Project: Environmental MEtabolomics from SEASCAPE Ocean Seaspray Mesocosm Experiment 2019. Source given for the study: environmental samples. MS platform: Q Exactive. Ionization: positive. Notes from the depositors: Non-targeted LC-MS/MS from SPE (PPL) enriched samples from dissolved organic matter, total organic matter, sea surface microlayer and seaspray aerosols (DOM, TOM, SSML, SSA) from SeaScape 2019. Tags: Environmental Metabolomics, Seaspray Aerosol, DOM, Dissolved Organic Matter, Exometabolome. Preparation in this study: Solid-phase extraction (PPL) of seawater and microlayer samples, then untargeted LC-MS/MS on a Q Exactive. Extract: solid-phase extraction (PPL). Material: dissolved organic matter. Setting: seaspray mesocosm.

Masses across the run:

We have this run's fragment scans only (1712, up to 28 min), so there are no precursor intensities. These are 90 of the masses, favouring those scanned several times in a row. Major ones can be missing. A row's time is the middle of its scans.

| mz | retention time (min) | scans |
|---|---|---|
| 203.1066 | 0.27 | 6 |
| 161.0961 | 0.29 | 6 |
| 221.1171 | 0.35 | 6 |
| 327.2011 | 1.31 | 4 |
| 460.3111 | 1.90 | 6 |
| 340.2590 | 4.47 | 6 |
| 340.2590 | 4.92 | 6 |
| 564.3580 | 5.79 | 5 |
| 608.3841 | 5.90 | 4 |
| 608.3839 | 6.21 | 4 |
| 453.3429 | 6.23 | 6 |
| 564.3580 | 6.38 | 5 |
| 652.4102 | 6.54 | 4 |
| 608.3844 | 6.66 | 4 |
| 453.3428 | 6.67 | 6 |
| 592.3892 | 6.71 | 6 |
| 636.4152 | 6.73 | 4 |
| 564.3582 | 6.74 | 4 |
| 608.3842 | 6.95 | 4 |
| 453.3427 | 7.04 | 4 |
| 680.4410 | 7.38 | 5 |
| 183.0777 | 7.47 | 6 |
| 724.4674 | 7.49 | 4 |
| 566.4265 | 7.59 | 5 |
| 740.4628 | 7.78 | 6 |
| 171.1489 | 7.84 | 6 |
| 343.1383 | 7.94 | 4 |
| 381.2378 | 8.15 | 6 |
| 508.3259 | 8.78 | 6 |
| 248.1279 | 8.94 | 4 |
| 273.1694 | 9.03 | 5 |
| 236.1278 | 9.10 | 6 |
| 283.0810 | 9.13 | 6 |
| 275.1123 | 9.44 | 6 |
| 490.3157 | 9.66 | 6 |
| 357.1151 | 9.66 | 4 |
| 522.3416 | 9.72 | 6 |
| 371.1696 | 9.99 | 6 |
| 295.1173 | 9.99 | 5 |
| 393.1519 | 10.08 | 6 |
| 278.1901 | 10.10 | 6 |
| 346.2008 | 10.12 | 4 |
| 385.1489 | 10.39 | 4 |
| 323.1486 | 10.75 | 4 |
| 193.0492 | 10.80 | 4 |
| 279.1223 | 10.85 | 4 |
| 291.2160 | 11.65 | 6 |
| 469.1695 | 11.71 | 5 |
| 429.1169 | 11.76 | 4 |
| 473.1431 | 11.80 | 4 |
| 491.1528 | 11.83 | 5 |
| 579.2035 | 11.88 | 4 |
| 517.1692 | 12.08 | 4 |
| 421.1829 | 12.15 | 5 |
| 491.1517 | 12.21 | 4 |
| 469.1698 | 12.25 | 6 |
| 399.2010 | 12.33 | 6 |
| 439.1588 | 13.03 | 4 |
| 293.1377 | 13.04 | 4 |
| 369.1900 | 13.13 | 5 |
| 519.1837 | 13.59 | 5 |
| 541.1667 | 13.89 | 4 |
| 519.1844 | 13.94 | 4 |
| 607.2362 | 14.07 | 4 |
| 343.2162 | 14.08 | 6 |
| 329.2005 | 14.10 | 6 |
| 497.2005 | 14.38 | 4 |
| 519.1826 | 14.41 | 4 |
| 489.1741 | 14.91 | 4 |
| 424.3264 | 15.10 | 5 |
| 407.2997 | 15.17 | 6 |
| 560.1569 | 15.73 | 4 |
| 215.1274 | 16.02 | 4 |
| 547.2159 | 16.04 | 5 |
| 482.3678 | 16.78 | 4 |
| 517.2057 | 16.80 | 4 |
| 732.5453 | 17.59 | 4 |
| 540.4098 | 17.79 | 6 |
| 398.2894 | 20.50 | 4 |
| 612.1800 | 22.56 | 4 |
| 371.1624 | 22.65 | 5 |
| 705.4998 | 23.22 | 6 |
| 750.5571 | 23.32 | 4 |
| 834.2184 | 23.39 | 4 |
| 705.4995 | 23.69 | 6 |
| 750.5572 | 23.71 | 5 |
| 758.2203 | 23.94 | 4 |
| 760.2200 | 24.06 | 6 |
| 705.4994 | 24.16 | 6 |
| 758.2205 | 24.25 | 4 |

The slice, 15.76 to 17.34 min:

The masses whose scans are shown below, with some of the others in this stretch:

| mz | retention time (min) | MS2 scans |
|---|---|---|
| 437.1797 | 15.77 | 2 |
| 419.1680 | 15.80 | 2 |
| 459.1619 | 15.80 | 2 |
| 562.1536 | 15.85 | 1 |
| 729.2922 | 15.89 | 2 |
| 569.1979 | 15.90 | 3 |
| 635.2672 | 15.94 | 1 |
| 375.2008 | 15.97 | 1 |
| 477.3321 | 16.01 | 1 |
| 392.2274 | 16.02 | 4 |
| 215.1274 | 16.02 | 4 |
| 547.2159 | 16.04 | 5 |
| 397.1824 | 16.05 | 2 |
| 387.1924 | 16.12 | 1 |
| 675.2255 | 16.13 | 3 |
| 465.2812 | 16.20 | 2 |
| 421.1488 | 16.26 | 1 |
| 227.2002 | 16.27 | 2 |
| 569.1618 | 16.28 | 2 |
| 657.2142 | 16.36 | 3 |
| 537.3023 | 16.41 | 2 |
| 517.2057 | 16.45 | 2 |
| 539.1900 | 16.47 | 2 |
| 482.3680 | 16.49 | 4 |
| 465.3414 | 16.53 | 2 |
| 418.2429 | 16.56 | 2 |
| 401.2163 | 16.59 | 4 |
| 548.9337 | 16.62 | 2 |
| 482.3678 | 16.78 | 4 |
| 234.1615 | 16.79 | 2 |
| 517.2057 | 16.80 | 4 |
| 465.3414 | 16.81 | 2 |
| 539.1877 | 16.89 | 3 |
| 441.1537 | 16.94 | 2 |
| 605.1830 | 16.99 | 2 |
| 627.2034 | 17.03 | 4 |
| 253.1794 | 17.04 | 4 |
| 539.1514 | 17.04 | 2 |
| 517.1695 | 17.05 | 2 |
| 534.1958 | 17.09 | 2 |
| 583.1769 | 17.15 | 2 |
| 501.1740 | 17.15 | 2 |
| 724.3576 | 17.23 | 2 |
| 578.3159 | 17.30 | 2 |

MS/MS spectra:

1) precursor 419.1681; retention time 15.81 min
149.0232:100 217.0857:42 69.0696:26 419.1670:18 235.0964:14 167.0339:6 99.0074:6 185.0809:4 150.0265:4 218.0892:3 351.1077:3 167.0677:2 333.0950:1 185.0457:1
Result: Best ion formula, uncertain: C22H27O8+.
Peak formulas, by exact mass:
- 69.0696 = C5H9+
- 99.0074 = C4H3O3+
- 149.0232 = C8H5O3+
- 167.0339 = C8H7O4+
- 185.0809 = C9H13O4+
- 217.0857 = C13H13O3+
- 235.0964 = C13H15O4+ (loss of C9H12O4)
- 419.1670 = C22H27O8+ precursor

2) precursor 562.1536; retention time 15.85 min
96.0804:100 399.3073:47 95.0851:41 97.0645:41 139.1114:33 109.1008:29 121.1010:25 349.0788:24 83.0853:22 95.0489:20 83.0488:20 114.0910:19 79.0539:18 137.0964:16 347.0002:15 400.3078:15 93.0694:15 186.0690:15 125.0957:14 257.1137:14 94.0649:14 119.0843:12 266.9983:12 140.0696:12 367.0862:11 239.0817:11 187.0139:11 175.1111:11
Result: Fragments with one fitting formula: 139.1114 C9H15O+, 125.0957 C8H13O+, 121.1010 C9H13+, 114.0910 C6H12NO+, 109.1008 C8H13+, 97.0645 C6H9O+, 96.0804 C6H10N+, 95.0851 C7H11+, 95.0489 C6H7O+, 94.0649 C6H8N+, 93.0694 C7H9+, 83.0853 C6H11+, 83.0488 C5H7O+, 79.0539 C6H7+. Formula: undetermined. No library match.

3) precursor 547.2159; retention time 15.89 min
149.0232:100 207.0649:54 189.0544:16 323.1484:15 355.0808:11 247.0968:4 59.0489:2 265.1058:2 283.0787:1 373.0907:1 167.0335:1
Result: Best ion formula, uncertain: C28H35O11+.
Peak formulas, by exact mass:
- 149.0232 = C8H5O3+
- 189.0544 = C11H9O3+
- 207.0649 = C11H11O4+
- 323.1484 = C17H23O6+
- 355.0808 = C19H15O7+ (loss of C9H20O4)

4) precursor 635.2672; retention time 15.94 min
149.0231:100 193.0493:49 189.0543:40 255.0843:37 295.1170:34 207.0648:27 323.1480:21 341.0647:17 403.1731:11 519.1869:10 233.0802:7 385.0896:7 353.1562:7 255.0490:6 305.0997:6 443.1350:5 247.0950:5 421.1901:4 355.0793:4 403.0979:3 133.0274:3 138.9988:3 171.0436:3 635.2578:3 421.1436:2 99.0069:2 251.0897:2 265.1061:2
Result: Likely formula C32H42O13 ([M+H]+, ion C32H43O13+). Another ion of the same compound would help confirm this.
Peak formulas, by exact mass:
- 149.0231 = C8H5O3+
- 189.0543 = C11H9O3+
- 193.0493 = C10H9O4+
- 207.0648 = C11H11O4+
- 233.0802 = C13H13O4+
- 247.0950 = C14H15O4+
- 255.0490 = C11H11O7+
- 295.1170 = C15H19O6+
- 323.1480 = C17H23O6+
- 341.0647 = C18H13O7+
- 403.1731 = C22H27O7+
- 421.1901 = C15H33O13+

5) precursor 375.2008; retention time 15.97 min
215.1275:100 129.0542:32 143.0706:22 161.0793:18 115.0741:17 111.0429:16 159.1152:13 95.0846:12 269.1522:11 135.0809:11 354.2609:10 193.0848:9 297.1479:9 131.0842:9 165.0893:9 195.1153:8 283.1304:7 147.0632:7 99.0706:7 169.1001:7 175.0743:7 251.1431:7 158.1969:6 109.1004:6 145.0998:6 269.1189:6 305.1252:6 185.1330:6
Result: Likely formula C18H30O8 ([M+H]+, ion C18H31O8+).
Candidates for C18H30O8 [M+H]+, with the chance of each:
- C=C(C)C(=O)OCC(O)COCC(CC)OCC(O)COC(=O)C(=C)C 0.08
- CCCCC(OC1OC(C)C(OC)C(O)C1O)C1CC(OC)=CC(=O)O1 (in silico) 0.05
- C=C(C)C(=O)OCC(O)COC(C)C(C)OCC(O)COC(=O)C(=C)C 0.04
- C=CC(=O)OCC(O)COCCCCCCOCC(O)COC(=O)C=C 0.03
- none of these 0.80
Peak formulas, by exact mass:
- 95.0846 = C7H11+
- 109.1004 = C8H13+
- 111.0429 = C6H7O2+
- 115.0741 = C6H11O2+
- 129.0542 = C6H9O3+
- 135.0809 = C9H11O+
- 143.0706 = C7H11O3+
- 169.1001 = C13H13+
- 175.0743 = C11H11O2+
- 185.1330 = C14H17+
- 193.0848 = C11H13O3+
- 215.1275 = C11H19O4+ (loss of C7H12O4)

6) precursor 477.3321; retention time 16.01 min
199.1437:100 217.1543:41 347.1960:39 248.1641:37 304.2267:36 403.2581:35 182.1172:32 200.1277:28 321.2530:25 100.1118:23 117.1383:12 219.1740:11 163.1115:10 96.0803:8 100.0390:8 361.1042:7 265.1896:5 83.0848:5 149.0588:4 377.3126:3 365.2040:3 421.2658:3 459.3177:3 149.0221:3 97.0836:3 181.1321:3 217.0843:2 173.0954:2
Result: Likely formula C27H44N2O5 ([M+H]+, ion C27H45N2O5+).
Candidates for C27H44N2O5 [M+H]+, with the chance of each:
- CC(C)(C)c1cc(CCC(=O)NCCCCCCNC(=O)CCC(=O)O)cc(C(C)(C)C)c1O (in silico) 0.21
- none of these 0.79
Peak formulas, by exact mass:
- 83.0848 = C6H11+
- 96.0803 = C6H10N+
- 100.0390 = C4H6NO2+
- 100.1118 = C6H14N+
- 117.1383 = C6H17N2+
- 149.0588 = C9H9O2+
- 163.1115 = C11H15O+
- 182.1172 = C10H16NO2+
- 199.1437 = C10H19N2O2+
- 200.1277 = C10H18NO3+
- 217.1543 = C10H21N2O3+
- 219.1740 = C15H23O+
- 248.1641 = C15H22NO2+
- 265.1896 = C15H25N2O2+
- 304.2267 = C19H30NO2+ (loss of C8H15NO3)
- 321.2530 = C19H33N2O2+ (loss of C8H12O3)
- 347.1960 = C19H27N2O4+ (loss of C8H18O)
- 403.2581 = C23H35N2O4+ (loss of C4H10O)

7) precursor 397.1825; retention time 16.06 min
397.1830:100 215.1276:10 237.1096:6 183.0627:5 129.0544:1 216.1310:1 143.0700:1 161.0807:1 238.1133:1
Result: Comes out with scan 5, and the two masses fit one molecule, C18H30O8, as [M+H]+ there and [M+Na]+ here. That would make the ion C18H30NaO8+.
Candidates for C18H30O8 [M+Na]+, with the chance of each:
- COC(=O)CCCCC(=O)OCCCCOC(=O)CCCCC(=O)OC 0.10
- CCCOC(=O)CCC(=O)OC(COC(=O)CCC)COC(=O)CCC 0.08
- none of these 0.82
Peak formulas, by exact mass:
- 129.0544 = C6H9O3+
- 143.0700 = C7H11O3+
- 161.0807 = C7H13O4+
- 183.0627 = C7H12NaO4+
- 215.1276 = C11H19O4+ (loss of C7H11NaO4)
- 237.1096 = C11H18NaO4+ (loss of C7H12O4)
- 397.1830 = C18H30NaO8+ precursor

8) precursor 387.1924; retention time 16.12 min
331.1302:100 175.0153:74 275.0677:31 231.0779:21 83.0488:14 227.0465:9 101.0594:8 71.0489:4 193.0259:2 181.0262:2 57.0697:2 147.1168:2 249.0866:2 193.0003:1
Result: Precursor loses C4H8 to 331.1302. Tentative formulas, best first: C19H32O6P+, score 0.63; C24H28NaO3+, score 0.10. Assuming C19H32O6P+: peaks explained: 331.1302 C15H24O6P+, 275.0677 C11H16O6P+, 231.0779 C10H16O4P+, 227.0465 C10H12O4P+, 175.0153 C6H8O4P+, 101.0594 C5H9O2+, 83.0488 C5H7O+, 71.0489 C4H7O+. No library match.

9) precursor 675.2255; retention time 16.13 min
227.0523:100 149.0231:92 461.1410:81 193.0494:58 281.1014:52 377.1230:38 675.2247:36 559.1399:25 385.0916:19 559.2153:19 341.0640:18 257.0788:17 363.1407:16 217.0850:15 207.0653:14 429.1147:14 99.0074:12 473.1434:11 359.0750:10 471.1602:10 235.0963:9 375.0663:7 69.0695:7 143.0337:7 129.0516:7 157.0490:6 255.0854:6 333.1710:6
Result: Likely formula C31H40O15 ([M+Na]+, ion C31H40NaO15+). This scan alone may not settle the call.
Peak formulas, by exact mass:
- 69.0695 = C5H9+
- 99.0074 = C4H3O3+
- 129.0516 = C4H10NaO3+
- 143.0337 = C6H7O4+
- 149.0231 = C8H5O3+
- 157.0490 = C7H9O4+
- 193.0494 = C10H9O4+
- 207.0653 = C11H11O4+
- 217.0850 = C13H13O3+
- 227.0523 = C8H12NaO6+
- 235.0963 = C13H15O4+
- 255.0854 = C12H15O6+
- 257.0788 = C13H14NaO4+
- 281.1014 = C14H17O6+
- 341.0640 = C18H13O7+
- 359.0750 = C18H15O8+
- 363.1407 = C17H24NaO7+
- 377.1230 = C19H21O8+
- 385.0916 = C20H17O8+
- 429.1147 = C20H22NaO9+
- 461.1410 = C21H26NaO10+
- 471.1602 = C23H28NaO9+
- 473.1434 = C24H25O10+
- 559.1399 = C25H28NaO13+ (loss of C6H12O2)
- 675.2247 = C31H40NaO15+ precursor

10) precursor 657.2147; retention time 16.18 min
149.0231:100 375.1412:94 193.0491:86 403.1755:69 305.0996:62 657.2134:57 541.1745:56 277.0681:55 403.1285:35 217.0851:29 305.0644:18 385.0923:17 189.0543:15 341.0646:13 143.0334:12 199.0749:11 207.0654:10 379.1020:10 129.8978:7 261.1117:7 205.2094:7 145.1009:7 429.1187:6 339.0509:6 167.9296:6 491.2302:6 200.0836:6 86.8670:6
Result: Best ion formula, uncertain: C31H38NaO14+.
Peak formulas, by exact mass:
- 143.0334 = C6H7O4+
- 145.1009 = C11H13+
- 149.0231 = C8H5O3+
- 189.0543 = C11H9O3+
- 193.0491 = C10H9O4+
- 199.0749 = C13H11O2+
- 207.0654 = C11H11O4+
- 217.0851 = C13H13O3+
- 261.1117 = C15H17O4+
- 277.0681 = C12H14NaO6+
- 305.0644 = C15H13O7+
- 305.0996 = C14H18NaO6+
- 341.0646 = C18H13O7+
- 375.1412 = C18H24NaO7+
- 379.1020 = C18H19O9+
- 657.2134 = C31H38NaO14+ precursor

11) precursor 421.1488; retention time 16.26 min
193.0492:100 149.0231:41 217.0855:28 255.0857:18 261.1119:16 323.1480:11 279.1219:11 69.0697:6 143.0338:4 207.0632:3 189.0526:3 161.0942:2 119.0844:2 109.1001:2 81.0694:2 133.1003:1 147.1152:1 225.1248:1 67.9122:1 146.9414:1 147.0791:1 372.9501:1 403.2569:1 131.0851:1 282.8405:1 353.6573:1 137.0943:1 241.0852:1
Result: Best ion formula, uncertain: C21H25O9+.
Peak formulas, by exact mass:
- 69.0697 = C5H9+
- 143.0338 = C6H7O4+
- 149.0231 = C8H5O3+
- 193.0492 = C10H9O4+
- 217.0855 = C13H13O3+
- 255.0857 = C12H15O6+ (loss of C9H10O3)
- 261.1119 = C15H17O4+ (loss of C6H8O5)
- 279.1219 = C15H19O5+ (loss of C6H6O4)
- 323.1480 = C17H23O6+ (loss of C4H2O3)

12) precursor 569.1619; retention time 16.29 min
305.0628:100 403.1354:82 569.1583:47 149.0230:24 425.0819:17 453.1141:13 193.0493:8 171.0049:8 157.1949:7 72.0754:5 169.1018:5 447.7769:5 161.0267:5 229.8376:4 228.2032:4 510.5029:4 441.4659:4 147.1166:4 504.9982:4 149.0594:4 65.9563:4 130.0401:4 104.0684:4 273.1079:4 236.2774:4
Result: Likely formula C27H30O12 ([M+Na]+, ion C27H30NaO12+).
Peak formulas, by exact mass:
- 147.1166 = C11H15+
- 149.0230 = C8H5O3+
- 149.0594 = C9H9O2+
- 169.1018 = C13H13+
- 193.0493 = C10H9O4+
- 305.0628 = C13H14NaO7+
- 403.1354 = C19H24NaO8+ (loss of C8H6O4)
- 453.1141 = C22H22NaO9+ (loss of C5H8O3)
- 569.1583 = C27H30NaO12+ precursor

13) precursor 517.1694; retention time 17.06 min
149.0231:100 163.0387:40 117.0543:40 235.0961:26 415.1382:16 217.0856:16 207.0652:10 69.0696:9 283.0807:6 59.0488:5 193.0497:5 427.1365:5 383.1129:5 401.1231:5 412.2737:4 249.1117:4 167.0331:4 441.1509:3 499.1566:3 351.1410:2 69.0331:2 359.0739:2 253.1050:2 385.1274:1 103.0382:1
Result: Likely formula C26H28O11 ([M+H]+, ion C26H29O11+).
Peak formulas, by exact mass:
- 59.0488 = C3H7O+
- 69.0696 = C5H9+
- 117.0543 = C5H9O3+
- 149.0231 = C8H5O3+
- 163.0387 = C9H7O3+
- 193.0497 = C10H9O4+
- 207.0652 = C11H11O4+
- 217.0856 = C13H13O3+
- 235.0961 = C13H15O4+
- 249.1117 = C14H17O4+
- 283.0807 = C13H15O7+
- 401.1231 = C21H21O8+ (loss of C5H8O3)
- 415.1382 = C22H23O8+ (loss of C4H6O3)
- 427.1365 = C23H23O8+ (loss of C3H6O3)

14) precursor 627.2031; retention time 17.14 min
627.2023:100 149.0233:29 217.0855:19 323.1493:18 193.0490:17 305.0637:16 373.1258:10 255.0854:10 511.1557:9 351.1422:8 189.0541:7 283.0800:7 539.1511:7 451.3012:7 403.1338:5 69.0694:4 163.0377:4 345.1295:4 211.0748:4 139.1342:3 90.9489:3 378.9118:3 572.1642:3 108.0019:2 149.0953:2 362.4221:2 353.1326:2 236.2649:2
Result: Likely formula C30H36O13 ([M+Na]+, ion C30H36NaO13+).
Peak formulas, by exact mass:
- 69.0694 = C5H9+
- 149.0233 = C8H5O3+
- 149.0953 = C10H13O+
- 163.0377 = C9H7O3+
- 189.0541 = C11H9O3+
- 193.0490 = C10H9O4+
- 211.0748 = C14H11O2+
- 217.0855 = C13H13O3+
- 255.0854 = C12H15O6+
- 283.0800 = C13H15O7+
- 345.1295 = C17H22NaO6+
- 351.1422 = C18H23O7+
- 373.1258 = C18H22NaO7+
- 511.1557 = C25H28NaO10+ (loss of C5H8O3)
- 539.1511 = C26H28NaO11+ (loss of C4H8O2)
- 627.2023 = C30H36NaO13+ precursor

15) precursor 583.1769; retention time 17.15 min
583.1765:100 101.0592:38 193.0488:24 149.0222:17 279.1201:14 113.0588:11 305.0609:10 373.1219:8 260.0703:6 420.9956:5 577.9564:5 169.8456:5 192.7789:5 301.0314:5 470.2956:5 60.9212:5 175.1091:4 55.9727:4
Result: Best ion formula, uncertain: C28H32NaO12+. This scan alone may not settle the call.
Peak formulas, by exact mass:
- 101.0592 = C5H9O2+
- 113.0588 = C6H9O2+
- 149.0222 = C8H5O3+
- 175.1091 = C10H16NaO+
- 193.0488 = C10H9O4+
- 279.1201 = C13H20NaO5+
- 301.0314 = C13H10NaO7+
- 583.1765 = C28H32NaO12+ precursor

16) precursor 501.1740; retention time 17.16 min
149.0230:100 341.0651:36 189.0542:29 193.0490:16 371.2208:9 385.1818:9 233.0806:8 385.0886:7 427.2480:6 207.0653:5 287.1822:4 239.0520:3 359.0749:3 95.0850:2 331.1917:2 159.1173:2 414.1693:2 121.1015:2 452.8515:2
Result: Best ion formula, uncertain: C26H29O10+.
Peak formulas, by exact mass:
- 149.0230 = C8H5O3+
- 189.0542 = C11H9O3+
- 193.0490 = C10H9O4+
- 207.0653 = C11H11O4+
- 233.0806 = C13H13O4+
- 341.0651 = C18H13O7+ (loss of C8H16O3)

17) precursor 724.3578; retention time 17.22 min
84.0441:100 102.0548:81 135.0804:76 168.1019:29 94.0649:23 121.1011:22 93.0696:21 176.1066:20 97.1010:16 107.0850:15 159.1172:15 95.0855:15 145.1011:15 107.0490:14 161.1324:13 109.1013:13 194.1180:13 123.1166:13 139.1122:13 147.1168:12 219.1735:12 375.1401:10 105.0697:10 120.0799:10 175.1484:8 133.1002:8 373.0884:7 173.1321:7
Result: Fragments with one fitting formula: 173.1321 C13H17+, 168.1019 C9H14NO2+, 161.1324 C12H17+, 147.1168 C11H15+, 145.1011 C11H13+, 135.0804 C9H11O+, 123.1166 C9H15+, 121.1011 C9H13+, 109.1013 C8H13+, 107.0850 C8H11+, 107.0490 C7H7O+, 105.0697 C8H9+, 102.0548 C4H8NO2+, 97.1010 C7H13+, 95.0855 C7H11+, 94.0649 C6H8N+, 93.0696 C7H9+, 84.0441 C4H6NO+. Often a marker: 84.0441 (glutamate or glutamine fragment); isomers are possible. Tentative formulas, best first: C42H50N3O8+, score 0.09. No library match.

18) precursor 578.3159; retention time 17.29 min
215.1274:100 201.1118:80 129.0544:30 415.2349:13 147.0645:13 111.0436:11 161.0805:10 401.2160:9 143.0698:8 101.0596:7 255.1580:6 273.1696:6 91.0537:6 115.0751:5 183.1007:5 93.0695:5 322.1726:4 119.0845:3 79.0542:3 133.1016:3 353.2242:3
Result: Likely formula C27H44O12 ([M+NH4]+, ion C27H48NO12+).
Candidates for C27H44O12 [M+NH4]+, with the chance of each:
- COC(=O)CCCCC(=O)OCCCCOC(=O)CCCCC(=O)OCCCCOC(=O)CCCCC(=O)O (in silico) 0.15
- none of these 0.85
Peak formulas, by exact mass:
- 91.0537 = C7H7+
- 93.0695 = C7H9+
- 101.0596 = C5H9O2+
- 111.0436 = C6H7O2+
- 115.0751 = C6H11O2+
- 129.0544 = C6H9O3+
- 143.0698 = C7H11O3+
- 147.0645 = C6H11O4+
- 161.0805 = C7H13O4+
- 183.1007 = C10H15O3+
- 201.1118 = C10H17O4+
- 215.1274 = C11H19O4+
- 255.1580 = C14H23O4+
- 273.1696 = C14H25O5+
- 401.2160 = C20H33O8+ (loss of C7H15NO4)
- 415.2349 = C24H33NO5+•

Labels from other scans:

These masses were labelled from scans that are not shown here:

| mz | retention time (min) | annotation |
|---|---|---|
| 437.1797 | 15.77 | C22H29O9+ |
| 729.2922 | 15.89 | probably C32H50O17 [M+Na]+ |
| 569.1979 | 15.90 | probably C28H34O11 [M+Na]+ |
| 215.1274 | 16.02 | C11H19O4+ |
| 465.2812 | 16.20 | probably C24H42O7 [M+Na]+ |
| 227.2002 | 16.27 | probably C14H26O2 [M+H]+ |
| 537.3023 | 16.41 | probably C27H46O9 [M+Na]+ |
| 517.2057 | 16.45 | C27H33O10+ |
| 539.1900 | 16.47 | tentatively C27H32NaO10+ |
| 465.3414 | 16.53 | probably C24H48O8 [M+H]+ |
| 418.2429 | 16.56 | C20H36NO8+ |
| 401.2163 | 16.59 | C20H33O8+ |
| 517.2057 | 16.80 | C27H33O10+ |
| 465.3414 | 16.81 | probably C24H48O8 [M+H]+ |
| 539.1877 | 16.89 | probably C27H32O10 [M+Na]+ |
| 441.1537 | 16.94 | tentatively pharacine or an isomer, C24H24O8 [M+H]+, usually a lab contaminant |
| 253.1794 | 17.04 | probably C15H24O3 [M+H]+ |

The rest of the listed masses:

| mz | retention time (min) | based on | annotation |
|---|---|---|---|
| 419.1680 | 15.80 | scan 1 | tentatively C22H27O8+ |
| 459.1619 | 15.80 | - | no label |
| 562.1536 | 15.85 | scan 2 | no label |
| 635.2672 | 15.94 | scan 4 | probably C32H42O13 [M+H]+ |
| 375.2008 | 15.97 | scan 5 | probably C18H30O8 [M+H]+ |
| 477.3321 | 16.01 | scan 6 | probably C27H44N2O5 [M+H]+ |
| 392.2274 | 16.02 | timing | probably [M+NH4]+ of the molecule that gives 375.2008 (C18H30O8) |
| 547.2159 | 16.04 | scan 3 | tentatively C28H35O11+ |
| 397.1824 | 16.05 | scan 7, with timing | probably [M+Na]+ of the molecule that gives 375.2008 (C18H30O8) |
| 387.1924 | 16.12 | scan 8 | no label |
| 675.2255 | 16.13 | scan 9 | probably C31H40O15 [M+Na]+ |
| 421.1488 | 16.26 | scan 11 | tentatively C21H25O9+ |
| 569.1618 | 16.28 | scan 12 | probably C27H30O12 [M+Na]+ |
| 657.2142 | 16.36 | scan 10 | tentatively C31H38NaO14+ |
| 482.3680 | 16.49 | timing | probably [M+NH4]+ of the molecule that gives 465.3414 (C24H48O8) |
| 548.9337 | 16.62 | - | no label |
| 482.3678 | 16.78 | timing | probably [M+NH4]+ of the molecule that gives 465.3414 (C24H48O8) |
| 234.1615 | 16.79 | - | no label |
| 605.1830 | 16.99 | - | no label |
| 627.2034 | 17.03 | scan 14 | probably C30H36O13 [M+Na]+ |
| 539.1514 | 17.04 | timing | probably [M+Na]+ of the molecule that gives 517.1695 (C26H28O11) |
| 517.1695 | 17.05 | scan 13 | probably C26H28O11 [M+H]+ |
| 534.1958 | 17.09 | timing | probably [M+NH4]+ of the molecule that gives 517.1695 (C26H28O11) |
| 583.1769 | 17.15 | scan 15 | tentatively C28H32NaO12+ |
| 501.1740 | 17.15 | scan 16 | tentatively C26H29O10+ |
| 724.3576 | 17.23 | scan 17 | no label |
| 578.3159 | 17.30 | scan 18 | probably C27H44O12 [M+NH4]+ |

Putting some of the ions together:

- At 15.97 min, 3 masses probably come from one molecule, C18H30O8: 375.2008 [M+H]+, 397.1824 [M+Na]+ and 392.2274 [M+NH4]+.
- At 16.53 min, 2 masses probably come from one molecule, C24H48O8: 465.3414 [M+H]+ and 482.3680 [M+NH4]+.
- At 16.81 min, 2 masses probably come from one molecule, C24H48O8: 465.3414 [M+H]+ and 482.3678 [M+NH4]+.
- At 17.05 min, 3 masses probably come from one molecule, C26H28O11: 517.1695 [M+H]+, 539.1514 [M+Na]+ and 534.1958 [M+NH4]+.